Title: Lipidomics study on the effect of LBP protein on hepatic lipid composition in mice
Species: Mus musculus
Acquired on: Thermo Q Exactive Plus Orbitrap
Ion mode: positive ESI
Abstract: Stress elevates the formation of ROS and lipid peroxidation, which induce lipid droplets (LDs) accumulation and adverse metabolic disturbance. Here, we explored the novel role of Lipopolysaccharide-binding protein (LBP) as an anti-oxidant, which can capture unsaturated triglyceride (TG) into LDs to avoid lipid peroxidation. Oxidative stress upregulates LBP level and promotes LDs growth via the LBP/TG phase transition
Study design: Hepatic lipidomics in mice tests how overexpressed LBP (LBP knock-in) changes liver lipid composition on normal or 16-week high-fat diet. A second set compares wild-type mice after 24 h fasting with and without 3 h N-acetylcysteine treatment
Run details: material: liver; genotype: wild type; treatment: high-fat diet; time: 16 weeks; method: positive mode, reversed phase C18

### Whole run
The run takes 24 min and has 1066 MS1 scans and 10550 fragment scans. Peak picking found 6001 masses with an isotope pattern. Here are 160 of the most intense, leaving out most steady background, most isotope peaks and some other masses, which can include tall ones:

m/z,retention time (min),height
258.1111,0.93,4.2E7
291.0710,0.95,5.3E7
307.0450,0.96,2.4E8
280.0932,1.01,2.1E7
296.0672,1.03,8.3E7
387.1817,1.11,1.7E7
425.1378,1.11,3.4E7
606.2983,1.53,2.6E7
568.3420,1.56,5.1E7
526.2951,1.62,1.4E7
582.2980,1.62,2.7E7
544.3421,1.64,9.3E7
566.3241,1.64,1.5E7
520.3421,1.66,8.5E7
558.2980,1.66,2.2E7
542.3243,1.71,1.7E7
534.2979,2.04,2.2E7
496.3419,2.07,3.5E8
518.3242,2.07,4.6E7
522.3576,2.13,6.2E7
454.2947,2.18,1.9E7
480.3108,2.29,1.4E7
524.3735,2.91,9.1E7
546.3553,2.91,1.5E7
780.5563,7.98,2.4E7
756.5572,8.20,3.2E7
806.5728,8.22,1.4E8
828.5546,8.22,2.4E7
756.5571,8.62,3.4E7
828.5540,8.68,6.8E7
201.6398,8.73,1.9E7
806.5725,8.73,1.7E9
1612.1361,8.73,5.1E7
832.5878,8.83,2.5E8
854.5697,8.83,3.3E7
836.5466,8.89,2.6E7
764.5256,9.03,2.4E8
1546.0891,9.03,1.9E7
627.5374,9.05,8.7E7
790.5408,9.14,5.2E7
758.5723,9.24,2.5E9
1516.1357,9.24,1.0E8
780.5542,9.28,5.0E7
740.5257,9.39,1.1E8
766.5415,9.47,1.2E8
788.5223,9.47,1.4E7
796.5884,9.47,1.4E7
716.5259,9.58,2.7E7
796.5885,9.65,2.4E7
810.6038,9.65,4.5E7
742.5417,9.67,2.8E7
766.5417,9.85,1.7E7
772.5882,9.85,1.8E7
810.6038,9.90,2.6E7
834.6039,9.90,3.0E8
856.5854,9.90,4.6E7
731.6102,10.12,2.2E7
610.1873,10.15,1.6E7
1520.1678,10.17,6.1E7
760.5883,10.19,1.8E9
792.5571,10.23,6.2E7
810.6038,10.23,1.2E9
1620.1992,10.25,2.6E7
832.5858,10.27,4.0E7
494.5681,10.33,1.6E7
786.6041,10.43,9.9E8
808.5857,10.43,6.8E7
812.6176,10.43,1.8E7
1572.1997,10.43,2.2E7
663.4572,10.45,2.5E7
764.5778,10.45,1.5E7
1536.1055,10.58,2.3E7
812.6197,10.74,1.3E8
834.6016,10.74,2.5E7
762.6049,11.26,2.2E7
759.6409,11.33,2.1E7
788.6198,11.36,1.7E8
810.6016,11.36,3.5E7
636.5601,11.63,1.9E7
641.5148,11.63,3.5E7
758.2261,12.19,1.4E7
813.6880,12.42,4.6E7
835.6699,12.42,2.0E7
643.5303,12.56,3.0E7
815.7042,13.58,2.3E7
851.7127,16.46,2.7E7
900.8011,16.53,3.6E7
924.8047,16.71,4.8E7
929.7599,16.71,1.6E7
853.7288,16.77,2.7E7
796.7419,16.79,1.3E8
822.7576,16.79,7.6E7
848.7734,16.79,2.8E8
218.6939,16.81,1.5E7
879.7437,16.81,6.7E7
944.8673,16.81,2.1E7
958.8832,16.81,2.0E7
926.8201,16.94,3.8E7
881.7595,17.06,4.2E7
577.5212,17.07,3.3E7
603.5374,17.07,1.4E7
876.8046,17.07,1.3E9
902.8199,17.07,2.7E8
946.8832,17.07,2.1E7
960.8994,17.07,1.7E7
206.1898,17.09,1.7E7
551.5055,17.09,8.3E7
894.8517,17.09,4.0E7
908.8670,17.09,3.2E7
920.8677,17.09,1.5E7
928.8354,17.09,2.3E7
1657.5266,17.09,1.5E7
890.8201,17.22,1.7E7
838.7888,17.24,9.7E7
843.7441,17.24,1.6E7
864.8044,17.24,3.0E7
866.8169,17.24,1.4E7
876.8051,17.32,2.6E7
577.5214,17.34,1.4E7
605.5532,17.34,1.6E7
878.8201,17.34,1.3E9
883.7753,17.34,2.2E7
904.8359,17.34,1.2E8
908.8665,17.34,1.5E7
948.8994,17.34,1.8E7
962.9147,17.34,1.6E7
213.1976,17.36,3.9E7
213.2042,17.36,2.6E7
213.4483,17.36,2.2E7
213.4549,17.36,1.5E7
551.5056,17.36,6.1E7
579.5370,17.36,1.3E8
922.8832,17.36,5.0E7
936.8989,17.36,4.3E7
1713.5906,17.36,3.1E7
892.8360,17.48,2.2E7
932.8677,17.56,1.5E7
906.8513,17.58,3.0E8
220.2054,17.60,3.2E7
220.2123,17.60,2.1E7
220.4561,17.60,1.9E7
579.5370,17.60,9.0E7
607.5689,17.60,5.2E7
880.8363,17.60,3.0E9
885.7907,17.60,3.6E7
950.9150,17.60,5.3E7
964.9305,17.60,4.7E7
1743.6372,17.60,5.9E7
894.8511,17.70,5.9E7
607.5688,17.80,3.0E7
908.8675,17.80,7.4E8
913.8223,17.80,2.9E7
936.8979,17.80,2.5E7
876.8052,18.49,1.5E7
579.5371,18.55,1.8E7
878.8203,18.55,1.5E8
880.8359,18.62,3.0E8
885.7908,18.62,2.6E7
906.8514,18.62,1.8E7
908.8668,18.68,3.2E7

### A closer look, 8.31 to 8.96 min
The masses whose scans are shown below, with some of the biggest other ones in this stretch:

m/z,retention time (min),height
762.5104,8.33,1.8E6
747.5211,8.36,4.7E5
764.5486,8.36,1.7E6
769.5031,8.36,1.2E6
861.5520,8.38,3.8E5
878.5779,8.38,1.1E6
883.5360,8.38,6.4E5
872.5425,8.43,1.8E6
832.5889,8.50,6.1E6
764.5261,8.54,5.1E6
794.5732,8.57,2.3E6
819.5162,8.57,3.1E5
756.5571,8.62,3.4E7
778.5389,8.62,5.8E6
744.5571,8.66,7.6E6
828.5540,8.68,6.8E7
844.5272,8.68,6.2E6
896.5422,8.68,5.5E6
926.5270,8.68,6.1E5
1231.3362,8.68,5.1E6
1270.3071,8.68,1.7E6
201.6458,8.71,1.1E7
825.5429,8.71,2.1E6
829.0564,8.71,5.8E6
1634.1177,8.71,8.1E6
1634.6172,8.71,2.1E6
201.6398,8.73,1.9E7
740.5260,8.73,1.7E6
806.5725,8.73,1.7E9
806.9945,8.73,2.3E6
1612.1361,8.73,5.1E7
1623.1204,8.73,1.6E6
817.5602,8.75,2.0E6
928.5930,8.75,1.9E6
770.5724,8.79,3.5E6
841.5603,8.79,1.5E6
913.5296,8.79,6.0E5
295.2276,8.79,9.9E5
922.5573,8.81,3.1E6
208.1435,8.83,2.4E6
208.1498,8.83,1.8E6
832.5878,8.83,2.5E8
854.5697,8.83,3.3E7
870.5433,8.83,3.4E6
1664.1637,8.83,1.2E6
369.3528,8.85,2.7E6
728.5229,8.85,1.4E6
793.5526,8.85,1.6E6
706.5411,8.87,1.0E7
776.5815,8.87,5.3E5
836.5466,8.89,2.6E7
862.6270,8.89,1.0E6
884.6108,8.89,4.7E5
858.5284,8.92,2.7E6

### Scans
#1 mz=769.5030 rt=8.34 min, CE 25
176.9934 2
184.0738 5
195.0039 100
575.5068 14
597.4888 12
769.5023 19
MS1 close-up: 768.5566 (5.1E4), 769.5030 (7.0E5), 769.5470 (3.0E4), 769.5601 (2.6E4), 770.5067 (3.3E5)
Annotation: Ion C40H75NaO10P+, likely [M+Na]+ of C40H75O10P; structure open.

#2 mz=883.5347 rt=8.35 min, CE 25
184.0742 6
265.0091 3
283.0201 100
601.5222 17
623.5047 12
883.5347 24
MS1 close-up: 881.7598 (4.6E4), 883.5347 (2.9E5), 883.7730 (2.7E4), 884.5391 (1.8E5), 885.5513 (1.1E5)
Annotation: Ion C45H81NaO13P+, likely [M+Na]+ of C45H81O13P; structure open. Likely class: Glycerophospholipids.

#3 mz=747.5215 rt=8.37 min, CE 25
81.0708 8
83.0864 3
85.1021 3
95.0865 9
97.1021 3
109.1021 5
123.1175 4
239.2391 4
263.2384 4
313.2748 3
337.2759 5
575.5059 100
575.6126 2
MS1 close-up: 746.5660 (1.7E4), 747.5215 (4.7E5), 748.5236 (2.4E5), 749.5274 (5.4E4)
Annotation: Appears at about the same time as scan 1, and together they fit one molecule, C40H75O10P, as [M+Na]+ there and [M+H]+ here. So this ion is probably C40H76O10P+.

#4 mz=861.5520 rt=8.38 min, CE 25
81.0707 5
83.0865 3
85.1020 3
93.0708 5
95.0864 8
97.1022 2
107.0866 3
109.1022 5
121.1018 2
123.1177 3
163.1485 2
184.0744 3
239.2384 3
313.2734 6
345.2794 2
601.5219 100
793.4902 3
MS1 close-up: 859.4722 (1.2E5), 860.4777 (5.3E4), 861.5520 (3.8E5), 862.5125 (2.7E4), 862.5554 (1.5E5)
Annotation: Appears at about the same time as scan 2, and the two masses fit one molecule, C45H81O13P, as [M+Na]+ there and [M+H]+ here. That would make the ion C45H82O13P+.

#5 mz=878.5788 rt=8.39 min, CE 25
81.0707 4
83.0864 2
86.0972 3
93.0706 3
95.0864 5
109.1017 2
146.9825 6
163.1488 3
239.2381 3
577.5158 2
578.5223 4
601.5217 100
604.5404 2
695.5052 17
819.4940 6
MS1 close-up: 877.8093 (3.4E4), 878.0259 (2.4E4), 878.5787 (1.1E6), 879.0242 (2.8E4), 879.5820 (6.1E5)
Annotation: Elutes with scan 2, and the two masses fit one molecule, C45H81O13P, as [M+Na]+ there and [M+NH4]+ here. Peaks explained: 695.5052 C40H72O7P+, 601.5217 C39H69O4+, 95.0864 C7H11+. A weak lead: PI 36:3, C45H81O13P, [M+NH4]+.

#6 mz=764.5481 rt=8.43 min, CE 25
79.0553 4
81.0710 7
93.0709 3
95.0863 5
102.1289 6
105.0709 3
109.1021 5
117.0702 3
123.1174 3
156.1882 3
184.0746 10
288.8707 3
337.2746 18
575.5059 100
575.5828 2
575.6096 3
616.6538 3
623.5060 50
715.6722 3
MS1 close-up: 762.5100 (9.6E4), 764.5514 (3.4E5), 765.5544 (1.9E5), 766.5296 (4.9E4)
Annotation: Comes out with scan 1, and the two masses fit one molecule, C40H75O10P, as [M+Na]+ there and [M+NH4]+ here. Fragment formulas: 623.5060 C34H72O7P+, 575.5059 C37H67O4+. Fragments are those of a phosphatidylglycerol (or its isomer BMP). Mass fits PG 34:2, C40H75O10P, as [M+NH4]+. Sum composition; the individual chains are not resolved.

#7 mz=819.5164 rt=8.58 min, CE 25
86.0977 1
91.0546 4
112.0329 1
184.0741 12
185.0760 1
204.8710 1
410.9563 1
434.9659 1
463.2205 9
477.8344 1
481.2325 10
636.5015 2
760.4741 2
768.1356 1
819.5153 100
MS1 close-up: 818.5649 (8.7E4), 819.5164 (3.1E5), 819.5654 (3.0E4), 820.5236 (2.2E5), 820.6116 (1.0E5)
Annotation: By mass alone: 91.0546 C7H7+, 86.0977 C5H12N+. Formula: undetermined. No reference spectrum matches.

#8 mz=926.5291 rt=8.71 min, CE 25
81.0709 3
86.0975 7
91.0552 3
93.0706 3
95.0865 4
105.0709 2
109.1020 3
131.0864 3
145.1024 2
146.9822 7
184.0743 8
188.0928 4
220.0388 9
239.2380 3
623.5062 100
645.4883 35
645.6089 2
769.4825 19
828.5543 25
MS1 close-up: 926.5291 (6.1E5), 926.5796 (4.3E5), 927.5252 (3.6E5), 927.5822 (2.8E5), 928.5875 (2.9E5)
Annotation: Mass differences fit H3PO4 to 828.5543. By mass alone: 86.0975 C5H12N+. Formula: undetermined. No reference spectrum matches.

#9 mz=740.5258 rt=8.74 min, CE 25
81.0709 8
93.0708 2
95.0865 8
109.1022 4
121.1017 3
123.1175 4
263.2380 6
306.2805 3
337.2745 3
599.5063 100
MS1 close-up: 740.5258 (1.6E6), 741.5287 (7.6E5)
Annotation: Assigned ions: 599.5063 C39H67O4+, 95.0865 C7H11+, 81.0709 C6H9+. Lipid: PE 36:4 (C41H74NO8P, [M+H]+).

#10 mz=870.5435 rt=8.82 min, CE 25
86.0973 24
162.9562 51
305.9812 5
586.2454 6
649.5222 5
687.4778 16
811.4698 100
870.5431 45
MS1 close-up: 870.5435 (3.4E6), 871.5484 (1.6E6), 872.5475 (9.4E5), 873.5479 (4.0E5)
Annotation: Composition C48H82KNO8P+; not identified further. This ion alone may not settle the call.

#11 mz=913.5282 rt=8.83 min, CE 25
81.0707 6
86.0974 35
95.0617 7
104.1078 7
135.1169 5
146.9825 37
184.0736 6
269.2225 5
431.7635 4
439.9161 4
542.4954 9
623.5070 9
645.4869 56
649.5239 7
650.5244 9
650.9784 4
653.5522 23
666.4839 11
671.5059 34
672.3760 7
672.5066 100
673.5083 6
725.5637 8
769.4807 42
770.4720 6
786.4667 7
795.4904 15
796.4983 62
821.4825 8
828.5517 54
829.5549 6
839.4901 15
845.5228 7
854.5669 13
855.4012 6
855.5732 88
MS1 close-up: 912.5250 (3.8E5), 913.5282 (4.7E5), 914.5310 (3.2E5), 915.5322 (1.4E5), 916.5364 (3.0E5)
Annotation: By mass alone: 104.1078 C5H14NO+, 95.0617 C5H7N2+, 86.0974 C5H12N+, 81.0707 C6H9+. Formula: undetermined. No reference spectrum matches.

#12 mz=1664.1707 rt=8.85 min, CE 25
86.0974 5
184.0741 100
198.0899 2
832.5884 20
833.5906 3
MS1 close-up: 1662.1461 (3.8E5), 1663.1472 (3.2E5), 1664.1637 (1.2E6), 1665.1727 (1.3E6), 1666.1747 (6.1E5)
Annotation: Comes out with scan 10, and the two masses fit one molecule, C48H82NO8P, as [M+K]+ there and [2M+H]+ here. Probably PC 40:7, C48H82NO8P, as [2M+H]+. This ion alone may not settle the call.

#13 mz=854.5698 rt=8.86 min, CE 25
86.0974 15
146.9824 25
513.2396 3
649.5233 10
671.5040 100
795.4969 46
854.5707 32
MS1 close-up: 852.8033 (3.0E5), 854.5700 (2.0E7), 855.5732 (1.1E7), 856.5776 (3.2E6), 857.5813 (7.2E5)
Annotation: Elutes with scan 12, and the two masses fit one molecule, C48H82NO8P, as [2M+H]+ there and [M+Na]+ here. That would make the ion C48H82NNaO8P+.

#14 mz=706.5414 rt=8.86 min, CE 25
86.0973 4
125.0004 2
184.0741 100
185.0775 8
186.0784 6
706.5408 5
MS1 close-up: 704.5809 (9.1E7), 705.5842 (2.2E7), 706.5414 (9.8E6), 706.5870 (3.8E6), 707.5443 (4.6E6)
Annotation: [M+H]+ of PC 30:0, C38H76NO8P (rule-based lipid annotation).

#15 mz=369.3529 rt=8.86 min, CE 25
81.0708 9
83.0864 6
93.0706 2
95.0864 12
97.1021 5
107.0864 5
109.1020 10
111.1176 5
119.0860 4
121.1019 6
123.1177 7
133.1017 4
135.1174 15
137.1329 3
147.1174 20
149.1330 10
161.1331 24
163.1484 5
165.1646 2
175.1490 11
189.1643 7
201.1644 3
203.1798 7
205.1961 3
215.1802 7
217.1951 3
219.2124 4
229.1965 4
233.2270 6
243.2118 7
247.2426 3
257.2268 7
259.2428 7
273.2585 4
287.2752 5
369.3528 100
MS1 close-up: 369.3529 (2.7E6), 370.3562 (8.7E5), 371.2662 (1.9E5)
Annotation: Assigned product ions: 175.1490 C13H19+, 161.1331 C12H17+, 147.1174 C11H15+, 135.1174 C10H15+, 109.1020 C8H13+, 95.0864 C7H11+. Tentatively 5-beta-cholestan-3-beta,6-beta-diol, CC(C)CCCC(C)C1CCC2C3CC(O)C4CC(O)CCC4(C)C3CCC12C or a related isomer (C27H48O2, [M+H-2H2O]+).

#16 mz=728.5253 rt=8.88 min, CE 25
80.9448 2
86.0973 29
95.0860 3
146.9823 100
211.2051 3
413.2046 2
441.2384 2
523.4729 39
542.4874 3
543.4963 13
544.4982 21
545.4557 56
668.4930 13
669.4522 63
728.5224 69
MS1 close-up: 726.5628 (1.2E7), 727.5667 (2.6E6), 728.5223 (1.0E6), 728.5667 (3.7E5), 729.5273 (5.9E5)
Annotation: Appears at about the same time as scan 14, and together they fit one molecule, C38H76NO8P, as [M+H]+ there and [M+Na]+ here. So this ion is probably C38H76NNaO8P+.

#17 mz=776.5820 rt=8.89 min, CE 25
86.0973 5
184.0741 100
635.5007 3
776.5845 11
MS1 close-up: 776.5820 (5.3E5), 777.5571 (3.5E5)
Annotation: Fragments: 184.0741 C5H15NO4P+, 86.0973 C5H12N+. Probably PC 34:1;O, C42H82NO9P, as [M+H]+.

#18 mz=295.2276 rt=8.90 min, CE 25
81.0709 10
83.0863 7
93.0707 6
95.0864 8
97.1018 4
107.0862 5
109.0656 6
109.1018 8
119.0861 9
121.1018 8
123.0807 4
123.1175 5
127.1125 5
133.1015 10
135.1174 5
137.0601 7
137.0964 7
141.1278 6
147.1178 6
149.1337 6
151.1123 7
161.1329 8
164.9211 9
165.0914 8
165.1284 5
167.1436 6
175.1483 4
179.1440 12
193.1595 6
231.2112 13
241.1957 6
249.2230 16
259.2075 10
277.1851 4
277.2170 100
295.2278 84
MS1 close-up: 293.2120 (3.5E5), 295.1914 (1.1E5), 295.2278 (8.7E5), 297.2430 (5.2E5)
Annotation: Mass differences fit H2O to 277.2170, CH2O2 to 249.2230, CH2O2 + H2O to 231.2112. Peaks explained: 249.2230 C17H29O+, 179.1440 C12H19O+, 133.1015 C10H13+, 81.0709 C6H9+. Ion C18H31O3+, likely [M+H]+ of C18H30O3; structure open.

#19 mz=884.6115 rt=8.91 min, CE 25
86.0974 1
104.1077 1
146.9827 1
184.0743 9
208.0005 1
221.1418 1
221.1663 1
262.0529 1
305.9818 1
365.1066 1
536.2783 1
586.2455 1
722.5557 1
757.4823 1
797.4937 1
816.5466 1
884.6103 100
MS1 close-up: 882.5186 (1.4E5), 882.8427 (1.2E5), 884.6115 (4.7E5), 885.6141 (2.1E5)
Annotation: By mass alone: 104.1077 C5H14NO+, 86.0974 C5H12N+. Formula: undetermined. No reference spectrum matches.

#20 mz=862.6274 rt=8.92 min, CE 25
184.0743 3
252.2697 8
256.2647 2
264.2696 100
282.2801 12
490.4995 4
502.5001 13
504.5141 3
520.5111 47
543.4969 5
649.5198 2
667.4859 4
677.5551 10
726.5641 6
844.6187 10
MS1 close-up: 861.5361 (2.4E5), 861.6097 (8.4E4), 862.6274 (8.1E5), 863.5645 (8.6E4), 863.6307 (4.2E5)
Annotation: Neutral losses: H2O (water) to 844.6187. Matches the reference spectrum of Hex2Cer 18:1;O2/16:0: C46H87NO13, ion [M+H]+. Double-bond positions are not determined.

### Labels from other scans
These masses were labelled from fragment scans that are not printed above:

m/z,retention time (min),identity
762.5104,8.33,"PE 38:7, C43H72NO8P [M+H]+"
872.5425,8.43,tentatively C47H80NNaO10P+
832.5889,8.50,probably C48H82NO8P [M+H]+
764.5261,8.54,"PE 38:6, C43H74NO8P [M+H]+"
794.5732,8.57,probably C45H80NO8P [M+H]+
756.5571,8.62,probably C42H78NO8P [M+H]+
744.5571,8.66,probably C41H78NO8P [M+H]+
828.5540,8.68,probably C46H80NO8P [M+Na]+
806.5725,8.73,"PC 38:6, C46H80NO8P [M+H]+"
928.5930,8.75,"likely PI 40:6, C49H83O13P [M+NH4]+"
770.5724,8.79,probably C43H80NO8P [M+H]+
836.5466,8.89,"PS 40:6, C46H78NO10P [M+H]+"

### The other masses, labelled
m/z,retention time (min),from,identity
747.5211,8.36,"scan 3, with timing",probably [M+H]+ of the molecule that gives 764.5486 (PG 34:2 or its isomer BMP)
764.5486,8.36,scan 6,"PG 34:2 or its isomer BMP, C40H75O10P [M+NH4]+"
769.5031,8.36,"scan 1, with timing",probably [M+Na]+ of the molecule that gives 764.5486 (PG 34:2 or its isomer BMP)
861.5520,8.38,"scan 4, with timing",probably [M+H]+ of the molecule that gives 878.5779 (tentatively PI 36:3)
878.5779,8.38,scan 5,"tentatively PI 36:3, C45H81O13P [M+NH4]+"
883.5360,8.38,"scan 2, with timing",probably [M+Na]+ of the molecule that gives 878.5779 (tentatively PI 36:3)
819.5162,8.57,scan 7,unassigned
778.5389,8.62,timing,probably [M+Na]+ of the molecule that gives 756.5571 (C42H78NO8P)
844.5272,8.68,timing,probably [M+K]+ of the molecule that gives 828.5540 (C46H80NO8P)
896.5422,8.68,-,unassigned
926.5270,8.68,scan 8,unassigned
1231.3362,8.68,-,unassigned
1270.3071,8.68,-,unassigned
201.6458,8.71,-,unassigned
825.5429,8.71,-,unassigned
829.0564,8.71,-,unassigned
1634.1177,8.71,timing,probably [2M+Na]+ of the molecule that gives 806.5725 (PC 38:6)
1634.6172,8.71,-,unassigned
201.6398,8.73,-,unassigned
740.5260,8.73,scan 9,"PE 36:4, C41H74NO8P [M+H]+"
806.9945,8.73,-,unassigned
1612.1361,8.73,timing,probably [2M+H]+ of the molecule that gives 806.5725 (PC 38:6)
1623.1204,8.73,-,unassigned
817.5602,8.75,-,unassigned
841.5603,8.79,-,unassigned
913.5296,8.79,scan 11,unassigned
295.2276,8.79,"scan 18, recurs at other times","probably C18H30O3 [M+H]+ (perhaps background, or a peak's tail)"
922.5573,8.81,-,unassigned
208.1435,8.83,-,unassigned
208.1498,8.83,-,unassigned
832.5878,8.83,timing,probably [M+H]+ of the molecule that gives 1664.1637 (likely PC 40:7)
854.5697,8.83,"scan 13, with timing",probably [M+Na]+ of the molecule that gives 1664.1637 (likely PC 40:7)
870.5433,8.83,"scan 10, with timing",probably [M+K]+ of the molecule that gives 1664.1637 (likely PC 40:7)
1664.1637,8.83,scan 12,"likely PC 40:7, C48H82NO8P [2M+H]+"
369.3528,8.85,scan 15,"tentatively 5-beta-cholestan-3-beta,6-beta-diol or an isomer, C27H48O2 [M+H-2H2O]+"
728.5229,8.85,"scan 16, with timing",probably [M+Na]+ of the molecule that gives 706.5411 (PC 30:0)
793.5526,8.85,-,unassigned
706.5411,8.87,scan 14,"PC 30:0, C38H76NO8P [M+H]+"
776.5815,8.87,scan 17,"likely PC 34:1;O, C42H82NO9P [M+H]+"
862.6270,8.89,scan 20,"putatively Hex2Cer 18:1;O2/16:0, C46H87NO13 [M+H]+"
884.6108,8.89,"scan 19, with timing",probably [M+Na]+ of the molecule that gives 862.6270 (putatively Hex2Cer 18:1;O2/16:0)
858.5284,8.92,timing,probably [M+Na]+ of the molecule that gives 836.5466 (PS 40:6)

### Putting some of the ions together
- At 8.36 min, 3 masses probably come from one molecule, PG 34:2 or its isomer BMP (C40H75O10P): 764.5486 [M+NH4]+, 747.5211 [M+H]+ and 769.5031 [M+Na]+.
- At 8.38 min, 3 masses probably come from one molecule, tentatively PI 36:3 (C45H81O13P): 878.5779 [M+NH4]+, 861.5520 [M+H]+ and 883.5360 [M+Na]+.
- At 8.62 min, 2 masses probably come from one molecule, C42H78NO8P: 756.5571 [M+H]+ and 778.5389 [M+Na]+.
- At 8.68 min, 2 masses probably come from one molecule, C46H80NO8P: 828.5540 [M+Na]+ and 844.5272 [M+K]+.
- At 8.73 min, 3 masses probably come from one molecule, PC 38:6 (C46H80NO8P): 806.5725 [M+H]+, 1612.1361 [2M+H]+ and 1634.1177 [2M+Na]+.
- At 8.83 min, 4 masses probably come from one molecule, likely PC 40:7 (C48H82NO8P): 1664.1637 [2M+H]+, 832.5878 [M+H]+, 854.5697 [M+Na]+ and 870.5433 [M+K]+.
- At 8.87 min, 2 masses probably come from one molecule, PC 30:0 (C38H76NO8P): 706.5411 [M+H]+ and 728.5229 [M+Na]+.
- At 8.89 min, 2 masses probably come from one molecule, putatively Hex2Cer 18:1;O2/16:0 (C46H87NO13): 862.6270 [M+H]+ and 884.6108 [M+Na]+.
- At 8.89 min, 2 masses probably come from one molecule, PS 40:6 (C46H78NO10P): 836.5466 [M+H]+ and 858.5284 [M+Na]+.